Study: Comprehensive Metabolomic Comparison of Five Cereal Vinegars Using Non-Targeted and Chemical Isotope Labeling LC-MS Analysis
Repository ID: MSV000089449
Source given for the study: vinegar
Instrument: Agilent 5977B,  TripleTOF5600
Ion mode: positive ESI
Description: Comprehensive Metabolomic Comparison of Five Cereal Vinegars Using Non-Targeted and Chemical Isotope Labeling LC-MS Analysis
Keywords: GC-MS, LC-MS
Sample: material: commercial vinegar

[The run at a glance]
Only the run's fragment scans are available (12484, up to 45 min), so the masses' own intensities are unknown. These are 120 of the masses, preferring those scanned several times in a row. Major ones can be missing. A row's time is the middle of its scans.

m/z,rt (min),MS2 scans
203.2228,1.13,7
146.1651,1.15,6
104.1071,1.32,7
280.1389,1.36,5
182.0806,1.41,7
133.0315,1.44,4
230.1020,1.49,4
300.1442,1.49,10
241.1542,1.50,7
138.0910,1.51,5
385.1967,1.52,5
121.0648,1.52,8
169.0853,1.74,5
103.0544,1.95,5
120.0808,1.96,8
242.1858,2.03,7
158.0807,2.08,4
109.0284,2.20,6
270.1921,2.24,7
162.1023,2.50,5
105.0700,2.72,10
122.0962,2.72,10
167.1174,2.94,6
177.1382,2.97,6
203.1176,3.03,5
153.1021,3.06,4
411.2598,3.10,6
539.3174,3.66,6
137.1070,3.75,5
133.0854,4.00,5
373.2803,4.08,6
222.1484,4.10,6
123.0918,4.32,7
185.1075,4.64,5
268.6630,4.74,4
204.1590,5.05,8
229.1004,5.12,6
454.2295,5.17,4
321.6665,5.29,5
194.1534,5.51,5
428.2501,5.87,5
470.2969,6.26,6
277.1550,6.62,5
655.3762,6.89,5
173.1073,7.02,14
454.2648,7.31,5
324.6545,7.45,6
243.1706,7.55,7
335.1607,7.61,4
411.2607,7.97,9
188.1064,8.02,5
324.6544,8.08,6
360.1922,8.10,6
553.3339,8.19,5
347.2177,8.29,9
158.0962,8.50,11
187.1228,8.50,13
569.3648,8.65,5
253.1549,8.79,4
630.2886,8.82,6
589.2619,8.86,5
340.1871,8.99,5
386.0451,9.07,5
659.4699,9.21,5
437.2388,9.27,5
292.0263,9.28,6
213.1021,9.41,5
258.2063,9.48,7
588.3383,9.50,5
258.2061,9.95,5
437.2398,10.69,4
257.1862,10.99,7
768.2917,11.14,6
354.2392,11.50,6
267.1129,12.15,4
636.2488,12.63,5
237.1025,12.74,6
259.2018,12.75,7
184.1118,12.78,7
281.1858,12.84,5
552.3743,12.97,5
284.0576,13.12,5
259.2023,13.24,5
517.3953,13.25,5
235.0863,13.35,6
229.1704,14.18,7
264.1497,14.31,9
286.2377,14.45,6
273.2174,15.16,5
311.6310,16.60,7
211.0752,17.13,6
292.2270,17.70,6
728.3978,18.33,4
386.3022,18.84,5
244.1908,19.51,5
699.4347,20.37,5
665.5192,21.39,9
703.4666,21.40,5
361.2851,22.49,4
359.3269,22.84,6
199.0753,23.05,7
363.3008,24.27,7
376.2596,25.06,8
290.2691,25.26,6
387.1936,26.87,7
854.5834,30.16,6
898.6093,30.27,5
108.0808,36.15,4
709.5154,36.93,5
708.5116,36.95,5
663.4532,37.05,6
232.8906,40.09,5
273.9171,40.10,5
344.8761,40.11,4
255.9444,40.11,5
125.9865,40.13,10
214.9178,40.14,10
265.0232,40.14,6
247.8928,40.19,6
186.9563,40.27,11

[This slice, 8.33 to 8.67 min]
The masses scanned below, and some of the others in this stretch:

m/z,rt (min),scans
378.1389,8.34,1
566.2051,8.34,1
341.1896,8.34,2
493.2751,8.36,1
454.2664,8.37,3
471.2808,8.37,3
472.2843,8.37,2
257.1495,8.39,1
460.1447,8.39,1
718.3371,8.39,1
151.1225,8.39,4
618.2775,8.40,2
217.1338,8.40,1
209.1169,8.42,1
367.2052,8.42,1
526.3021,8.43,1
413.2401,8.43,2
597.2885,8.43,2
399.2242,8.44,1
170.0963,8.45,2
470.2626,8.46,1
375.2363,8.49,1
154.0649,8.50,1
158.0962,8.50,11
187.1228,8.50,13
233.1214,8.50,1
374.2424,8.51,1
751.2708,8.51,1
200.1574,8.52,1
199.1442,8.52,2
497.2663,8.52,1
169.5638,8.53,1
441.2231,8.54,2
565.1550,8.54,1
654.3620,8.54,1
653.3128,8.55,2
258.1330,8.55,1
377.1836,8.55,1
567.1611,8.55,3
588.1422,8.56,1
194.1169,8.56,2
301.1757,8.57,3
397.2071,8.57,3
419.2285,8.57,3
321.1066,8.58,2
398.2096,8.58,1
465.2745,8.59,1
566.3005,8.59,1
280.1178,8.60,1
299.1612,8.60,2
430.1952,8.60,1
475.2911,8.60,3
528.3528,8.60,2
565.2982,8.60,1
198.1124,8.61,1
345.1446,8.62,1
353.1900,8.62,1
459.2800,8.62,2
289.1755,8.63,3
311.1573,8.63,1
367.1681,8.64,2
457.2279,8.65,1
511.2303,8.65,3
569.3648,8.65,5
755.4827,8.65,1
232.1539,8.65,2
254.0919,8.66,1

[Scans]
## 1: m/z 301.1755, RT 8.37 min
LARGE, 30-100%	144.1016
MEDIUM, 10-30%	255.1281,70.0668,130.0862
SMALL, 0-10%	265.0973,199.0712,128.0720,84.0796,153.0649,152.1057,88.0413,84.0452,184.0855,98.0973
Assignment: Likely formula C14H24N2O5 ([M+H]+, ion C14H25N2O5+). Estimated probability 0.82. Likely class: Carboxylic acids and derivatives. A better scan would help confirm this.
Fragment ions:
- 84.0452 = C4H6NO+
- 84.0796 = C5H10N+
- 98.0973 = C6H12N+
- 130.0862 = C6H12NO2+
- 144.1016 = C7H14NO2+
- 153.0649 = C7H9N2O2+
- 199.0712 = C8H11N2O4+

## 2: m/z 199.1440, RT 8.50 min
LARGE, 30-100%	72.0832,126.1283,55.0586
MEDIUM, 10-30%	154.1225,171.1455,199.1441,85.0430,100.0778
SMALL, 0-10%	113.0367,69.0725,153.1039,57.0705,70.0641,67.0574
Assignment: The ion is C10H19N2O2+. A better scan would help confirm this. Some main peaks are unassigned, so the spectrum may be mixed.

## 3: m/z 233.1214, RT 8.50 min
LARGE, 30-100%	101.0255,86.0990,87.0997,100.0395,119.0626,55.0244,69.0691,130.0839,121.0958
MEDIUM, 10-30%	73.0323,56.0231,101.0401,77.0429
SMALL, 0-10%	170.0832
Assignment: The ion is C10H18NO5+. The selected precursor is its M+1 isotope peak.

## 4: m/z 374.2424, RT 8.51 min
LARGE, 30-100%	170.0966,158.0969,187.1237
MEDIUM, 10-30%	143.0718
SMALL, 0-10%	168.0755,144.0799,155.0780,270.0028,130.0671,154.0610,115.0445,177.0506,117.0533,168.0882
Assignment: Fragments with one fitting formula: 170.0966 C12H12N+, 158.0969 C11H12N+.

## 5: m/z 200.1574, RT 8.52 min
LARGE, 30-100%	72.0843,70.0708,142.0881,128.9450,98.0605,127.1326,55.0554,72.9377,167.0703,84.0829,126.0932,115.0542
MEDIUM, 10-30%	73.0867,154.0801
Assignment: Unknown.

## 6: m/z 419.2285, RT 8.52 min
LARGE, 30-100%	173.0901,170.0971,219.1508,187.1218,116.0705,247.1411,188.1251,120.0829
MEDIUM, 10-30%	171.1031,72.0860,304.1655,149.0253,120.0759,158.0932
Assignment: Best ion formula, uncertain: C21H31N4O5+. Estimated probability 0.67.
Fragment ions:
- 116.0705 = C5H10NO2+
- 120.0759 = C3H10N3O2+
- 158.0932 = C6H12N3O2+
- 170.0971 = C12H12N+
- 187.1218 = C12H15N2+
- 219.1508 = C13H19N2O+
- 247.1411 = C9H19N4O4+
- 304.1655 = C16H22N3O3+
Structure candidates for C21H30N4O5 [M+H]+, most likely first:
- CC(C)C(NC(=O)C(N)Cc1ccccc1)C(=O)NCC(=O)N1CCCC1C(=O)O (in silico): 5%
- CC(C)C(N)C(=O)NC(Cc1ccccc1)C(=O)NCC(=O)N1CCCC1C(=O)O (in silico): 4%
- CCCC(N)C(=O)NC(Cc1ccccc1)C(=O)NCC(=O)N1CCCC1C(=O)O (in silico): 3%
- something else: 88%

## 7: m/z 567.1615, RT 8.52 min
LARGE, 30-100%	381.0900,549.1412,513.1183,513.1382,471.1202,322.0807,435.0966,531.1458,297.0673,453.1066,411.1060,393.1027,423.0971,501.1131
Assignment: Best ion formula, uncertain: C26H29O14+. The selected precursor is its M+2 isotope peak.

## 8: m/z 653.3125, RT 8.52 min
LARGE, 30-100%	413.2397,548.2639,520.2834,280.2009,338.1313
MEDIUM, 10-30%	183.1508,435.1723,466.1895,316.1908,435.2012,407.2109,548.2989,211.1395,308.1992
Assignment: Not annotated.

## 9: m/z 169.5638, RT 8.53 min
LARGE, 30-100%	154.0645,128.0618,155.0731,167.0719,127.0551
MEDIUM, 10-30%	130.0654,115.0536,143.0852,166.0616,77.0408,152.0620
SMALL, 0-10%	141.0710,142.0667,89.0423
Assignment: Unassigned.

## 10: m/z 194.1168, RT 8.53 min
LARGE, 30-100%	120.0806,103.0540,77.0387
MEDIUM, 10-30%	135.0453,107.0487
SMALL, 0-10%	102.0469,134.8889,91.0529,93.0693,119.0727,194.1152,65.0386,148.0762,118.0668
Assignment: Tentatively Ethyl L-phenylalanate, CCOC(=O)C(N)Cc1ccccc1 (C11H15NO2, [M+H]+). Estimated probability 0.59.
Fragment ions:
- 65.0386 = C5H5+
- 77.0387 = C6H5+
- 93.0693 = C7H9+
- 103.0540 = C8H7+
- 107.0487 = C7H7O+
- 120.0806 = C8H10N+
- 135.0453 = C8H7O2+
- 148.0762 = C9H10NO+
Structure candidates for C11H15NO2 [M+H]+, most likely first:
- Ethyl L-phenylalanate, CCOC(=O)C(N)Cc1ccccc1: 59%
- something else: 41%

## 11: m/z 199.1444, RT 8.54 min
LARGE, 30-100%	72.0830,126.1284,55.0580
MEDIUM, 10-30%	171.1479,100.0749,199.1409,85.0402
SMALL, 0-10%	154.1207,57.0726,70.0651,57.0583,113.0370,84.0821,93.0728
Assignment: The ion is C10H19N2O2+. A better scan would help confirm this.

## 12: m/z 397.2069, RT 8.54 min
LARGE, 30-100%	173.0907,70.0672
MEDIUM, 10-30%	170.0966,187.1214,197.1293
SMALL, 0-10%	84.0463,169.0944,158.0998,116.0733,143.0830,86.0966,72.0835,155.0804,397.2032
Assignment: Best ion formula, uncertain: C18H29N4O6+. The call may need more than this one scan.

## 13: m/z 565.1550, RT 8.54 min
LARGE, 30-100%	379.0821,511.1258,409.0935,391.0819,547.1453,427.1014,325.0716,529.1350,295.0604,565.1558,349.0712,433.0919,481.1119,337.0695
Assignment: Isoschaftoside, C26H28O14, [M+H]+, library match (level 2). SMILES OC1C(c2c(O)c(C3OCC(O)C(O)C3O)c(O)c3c(=O)cc(-c4ccc(O)cc4)oc23)OC(CO)C(O)C1O. (Flavonoids).
Fragment ions:
- 295.0604 = C17H11O5+
- 325.0716 = C18H13O6+
- 337.0695 = C19H13O6+
- 427.1014 = C22H19O9+
- 433.0919 = C24H17O8+
- 481.1119 = C25H21O10+
- 511.1258 = C26H23O11+
- 529.1350 = C26H25O12+
- 547.1453 = C26H27O13+
- 565.1558 = C26H29O14+ (precursor)

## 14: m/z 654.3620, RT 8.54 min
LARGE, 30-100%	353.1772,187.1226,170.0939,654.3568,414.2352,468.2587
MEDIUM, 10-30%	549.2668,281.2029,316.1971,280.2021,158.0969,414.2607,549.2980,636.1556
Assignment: Fragments with one fitting formula: 158.0969 C11H12N+.

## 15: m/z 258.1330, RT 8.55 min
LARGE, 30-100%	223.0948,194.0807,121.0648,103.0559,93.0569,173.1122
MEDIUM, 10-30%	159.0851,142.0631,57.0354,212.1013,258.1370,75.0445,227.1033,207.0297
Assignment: Precursor loses H2O + NH3 to 223.0948. Fragments with one fitting formula: 75.0445 C3H7O2+.

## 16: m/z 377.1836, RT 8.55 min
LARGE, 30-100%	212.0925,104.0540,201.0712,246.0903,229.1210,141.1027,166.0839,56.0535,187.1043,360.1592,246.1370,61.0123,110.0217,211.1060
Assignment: Best ion formula, uncertain: C15H29N4O5S+. Estimated probability 0.57.
Fragment ions:
- 104.0540 = C4H10NS+
- 141.1027 = C7H13N2O+
- 212.0925 = C10H14NO4+
- 229.1210 = C13H15N3O+•
- 246.0903 = C9H16N3O3S+
- 246.1370 = C14H18N2O2+•
- 360.1592 = C15H26N3O5S+
Structure candidates for C15H28N4O5S [M+H]+, most likely first:
- Met-Asn-Ile, CCC(C)C(NC(=O)C(CC(N)=O)NC(=O)C(N)CCSC)C(=O)O: 13%
- Met-Asn-Leu, CSCCC(N)C(=O)NC(CC(N)=O)C(=O)NC(CC(C)C)C(=O)O: 7%
- Met-Leu-Asn, CSCCC(N)C(=O)NC(CC(C)C)C(=O)NC(CC(N)=O)C(=O)O: 4%
- something else: 76%

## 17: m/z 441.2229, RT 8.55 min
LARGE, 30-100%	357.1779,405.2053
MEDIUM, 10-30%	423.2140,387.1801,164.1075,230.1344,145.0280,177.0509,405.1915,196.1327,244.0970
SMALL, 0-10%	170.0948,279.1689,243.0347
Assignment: Precursor loses H2O to 423.2140.

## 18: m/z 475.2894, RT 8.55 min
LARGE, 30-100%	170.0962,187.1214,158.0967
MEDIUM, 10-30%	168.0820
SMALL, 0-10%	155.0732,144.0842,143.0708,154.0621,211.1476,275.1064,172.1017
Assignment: Fragments with one fitting formula: 170.0962 C12H12N+, 158.0967 C11H12N+.

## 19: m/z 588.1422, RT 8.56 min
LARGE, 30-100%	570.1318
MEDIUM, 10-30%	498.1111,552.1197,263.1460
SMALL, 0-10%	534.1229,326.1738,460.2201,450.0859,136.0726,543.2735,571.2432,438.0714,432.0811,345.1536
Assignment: Best ion formula, uncertain: C23H28F6N3O4S2+. Estimated probability 0.57. Likely class: Azoles.
Fragment ions:
- 136.0726 = C3H10N3O3+
- 326.1738 = C15H27F3NOS+
- 534.1229 = C21H26F6NO4S2+
- 552.1197 = C23H24F6N3O2S2+
- 570.1318 = C23H26F6N3O3S2+
Structure candidates for C23H27F6N3O4S2 [M+H]+, most likely first:
- CC(NS(=O)(=O)c1ccc(-c2sc(C(=O)NCC(C)(C)O)nc2CC2CCC2)c(C(F)(F)F)c1)C(F)(F)F: 10%
- something else: 90%

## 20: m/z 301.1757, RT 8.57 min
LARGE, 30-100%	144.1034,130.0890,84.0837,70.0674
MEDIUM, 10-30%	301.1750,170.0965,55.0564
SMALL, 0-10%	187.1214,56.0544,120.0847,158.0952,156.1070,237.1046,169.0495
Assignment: Best ion formula, uncertain: C14H25N2O5+. The call may need more than this one scan. Some main peaks are unassigned, so the spectrum may be mixed.

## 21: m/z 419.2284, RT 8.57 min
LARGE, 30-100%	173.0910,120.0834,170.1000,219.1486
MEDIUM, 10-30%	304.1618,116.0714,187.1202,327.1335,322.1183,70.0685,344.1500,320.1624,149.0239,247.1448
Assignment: Likely formula C21H30N4O5 ([M+H]+, ion C21H31N4O5+). Estimated probability 0.78.
Fragment ions:
- 116.0714 = C5H10NO2+
- 149.0239 = C8H5O3+
- 173.0910 = C7H13N2O3+
- 219.1486 = C13H19N2O+
- 247.1448 = C14H19N2O2+
- 327.1335 = C18H19N2O4+
- 344.1500 = C19H22NO5+

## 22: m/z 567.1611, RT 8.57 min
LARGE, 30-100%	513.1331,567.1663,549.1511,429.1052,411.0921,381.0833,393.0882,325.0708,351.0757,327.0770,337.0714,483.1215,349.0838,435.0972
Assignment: Precursor loses H2O to 549.1511, 3 H2O to 513.1331.

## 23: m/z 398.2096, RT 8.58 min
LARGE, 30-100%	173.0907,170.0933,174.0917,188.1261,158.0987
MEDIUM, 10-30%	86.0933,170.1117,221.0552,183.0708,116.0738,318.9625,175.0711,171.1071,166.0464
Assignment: Best ion formula, uncertain: C18H29N4O6+. The selected precursor is its M+1 isotope peak.

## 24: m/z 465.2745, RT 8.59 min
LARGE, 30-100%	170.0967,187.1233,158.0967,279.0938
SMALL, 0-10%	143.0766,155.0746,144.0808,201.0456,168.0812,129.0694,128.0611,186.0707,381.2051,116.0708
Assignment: Fragments with one fitting formula: 170.0967 C12H12N+, 158.0967 C11H12N+, 144.0808 C10H10N+.

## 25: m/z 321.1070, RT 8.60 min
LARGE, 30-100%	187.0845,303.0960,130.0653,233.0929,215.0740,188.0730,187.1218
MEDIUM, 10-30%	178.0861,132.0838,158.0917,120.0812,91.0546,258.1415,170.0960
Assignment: Likely formula C15H16N2O6 ([M+H]+, ion C15H17N2O6+). A better scan would help confirm this. Estimated probability 0.80.
Fragment ions:
- 91.0546 = C7H7+
- 120.0812 = C8H10N+
- 130.0653 = C9H8N+
- 170.0960 = C12H12N+
- 178.0861 = C10H12NO2+
- 187.1218 = C12H15N2+
- 233.0929 = C12H13N2O3+
- 303.0960 = C15H15N2O5+

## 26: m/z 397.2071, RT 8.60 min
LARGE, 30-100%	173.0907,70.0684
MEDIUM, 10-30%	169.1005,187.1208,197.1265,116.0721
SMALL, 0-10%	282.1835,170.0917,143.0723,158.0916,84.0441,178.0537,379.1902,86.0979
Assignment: Best ion formula, uncertain: C18H29N4O6+. The call may need more than this one scan.

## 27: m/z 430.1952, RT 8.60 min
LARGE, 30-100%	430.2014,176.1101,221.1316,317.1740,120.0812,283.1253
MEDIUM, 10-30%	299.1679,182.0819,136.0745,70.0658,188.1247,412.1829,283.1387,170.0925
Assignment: Precursor loses H2O to 412.1829. Fragments with one fitting formula: 120.0812 C8H10N+, 70.0658 C4H8N+.

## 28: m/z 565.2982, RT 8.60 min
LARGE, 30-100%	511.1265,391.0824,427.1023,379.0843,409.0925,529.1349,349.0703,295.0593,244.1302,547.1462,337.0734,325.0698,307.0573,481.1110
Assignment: Best ion formula, uncertain: C26H41N6O8+. The call may need more than this one scan. Some main peaks are unassigned, so the spectrum may be mixed.

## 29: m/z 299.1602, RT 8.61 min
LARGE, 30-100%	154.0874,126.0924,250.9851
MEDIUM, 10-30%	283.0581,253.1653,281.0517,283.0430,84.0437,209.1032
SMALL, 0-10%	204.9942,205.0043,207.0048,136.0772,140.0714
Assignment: Likely formula C14H22N2O5 ([M+H]+, ion C14H23N2O5+). A better scan would help confirm this. Estimated probability 0.73.
Fragment ions:
- 84.0437 = C4H6NO+
- 126.0924 = C7H12NO+
- 140.0714 = C7H10NO2+
- 154.0874 = C8H12NO2+
- 209.1032 = C11H15NO3+•

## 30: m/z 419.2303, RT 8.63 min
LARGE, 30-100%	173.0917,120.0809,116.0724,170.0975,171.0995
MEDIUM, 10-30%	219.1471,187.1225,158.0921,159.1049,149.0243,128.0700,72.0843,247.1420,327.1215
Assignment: Likely formula C21H30N4O5 ([M+H]+, ion C21H31N4O5+). A better scan would help confirm this. Estimated probability 0.71.
Fragment ions:
- 120.0809 = C8H10N+
- 128.0700 = C6H10NO2+
- 149.0243 = C8H5O3+
- 158.0921 = C6H12N3O2+
- 159.1049 = C11H13N+•
- 170.0975 = C12H12N+
- 173.0917 = C7H13N2O3+
- 187.1225 = C12H15N2+

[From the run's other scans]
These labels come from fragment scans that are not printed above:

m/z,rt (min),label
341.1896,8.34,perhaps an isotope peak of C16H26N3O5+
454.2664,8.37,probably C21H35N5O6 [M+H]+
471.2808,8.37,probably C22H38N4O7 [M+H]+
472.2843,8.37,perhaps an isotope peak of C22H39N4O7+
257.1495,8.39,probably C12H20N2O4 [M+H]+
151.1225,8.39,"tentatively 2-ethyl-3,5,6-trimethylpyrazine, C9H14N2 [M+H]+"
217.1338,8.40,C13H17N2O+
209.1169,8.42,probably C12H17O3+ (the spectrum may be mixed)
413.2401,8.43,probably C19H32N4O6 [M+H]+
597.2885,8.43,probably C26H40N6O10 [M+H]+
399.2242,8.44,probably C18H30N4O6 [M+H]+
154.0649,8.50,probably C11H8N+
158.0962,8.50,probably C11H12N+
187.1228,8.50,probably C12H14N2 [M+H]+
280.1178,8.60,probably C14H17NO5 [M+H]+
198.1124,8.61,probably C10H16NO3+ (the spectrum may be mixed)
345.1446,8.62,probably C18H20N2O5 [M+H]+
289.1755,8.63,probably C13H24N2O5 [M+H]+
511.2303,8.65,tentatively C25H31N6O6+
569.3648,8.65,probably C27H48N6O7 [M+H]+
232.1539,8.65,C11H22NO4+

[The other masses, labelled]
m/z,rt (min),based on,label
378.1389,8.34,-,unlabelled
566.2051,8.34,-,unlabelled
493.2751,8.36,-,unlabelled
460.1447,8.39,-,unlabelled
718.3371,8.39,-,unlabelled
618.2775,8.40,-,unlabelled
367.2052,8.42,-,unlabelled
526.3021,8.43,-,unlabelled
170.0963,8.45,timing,probably [M+H-NH3]+ of the molecule that gives 187.1228 (C12H14N2)
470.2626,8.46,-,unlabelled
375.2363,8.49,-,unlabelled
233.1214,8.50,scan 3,perhaps an isotope peak of C10H18NO5+
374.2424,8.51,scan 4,unlabelled
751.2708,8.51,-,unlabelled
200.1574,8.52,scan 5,unlabelled
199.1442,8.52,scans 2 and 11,probably C10H19N2O2+ (the spectrum may be mixed)
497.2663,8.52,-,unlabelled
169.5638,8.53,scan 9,unlabelled
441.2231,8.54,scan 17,unlabelled
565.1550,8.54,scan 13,"putatively Isoschaftoside, C26H28O14 [M+H]+"
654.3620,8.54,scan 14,unlabelled
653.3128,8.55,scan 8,unlabelled
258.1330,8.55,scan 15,unlabelled
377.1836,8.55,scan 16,tentatively C15H29N4O5S+
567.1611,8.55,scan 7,perhaps an isotope peak of C26H29O14+
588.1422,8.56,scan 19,tentatively C23H28F6N3O4S2+
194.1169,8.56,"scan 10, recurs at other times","tentatively Ethyl L-phenylalanate, C11H15NO2 [M+H]+ (perhaps background, or a peak's tail)"
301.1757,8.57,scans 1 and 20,probably C14H24N2O5 [M+H]+
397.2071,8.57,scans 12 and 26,tentatively C18H29N4O6+
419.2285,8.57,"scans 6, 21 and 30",probably C21H30N4O5 [M+H]+
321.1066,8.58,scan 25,probably C15H16N2O6 [M+H]+
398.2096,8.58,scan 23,perhaps an isotope peak of C18H29N4O6+
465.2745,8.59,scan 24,unlabelled
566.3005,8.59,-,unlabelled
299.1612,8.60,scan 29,probably C14H22N2O5 [M+H]+
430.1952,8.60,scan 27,unlabelled
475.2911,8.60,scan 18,unlabelled
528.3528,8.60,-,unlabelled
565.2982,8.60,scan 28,tentatively C26H41N6O8+ (the spectrum may be mixed)
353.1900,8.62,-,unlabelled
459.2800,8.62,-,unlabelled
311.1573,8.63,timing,probably [M+Na]+ of the molecule that gives 289.1755 (C13H24N2O5)
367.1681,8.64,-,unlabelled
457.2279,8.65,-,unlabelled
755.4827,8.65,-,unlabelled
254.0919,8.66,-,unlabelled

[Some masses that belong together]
- At 8.50 min, 2 masses probably come from one molecule, C12H14N2: 187.1228 [M+H]+ and 170.0963 [M+H-NH3]+.
- At 8.63 min, 2 masses probably come from one molecule, C13H24N2O5: 289.1755 [M+H]+ and 311.1573 [M+Na]+.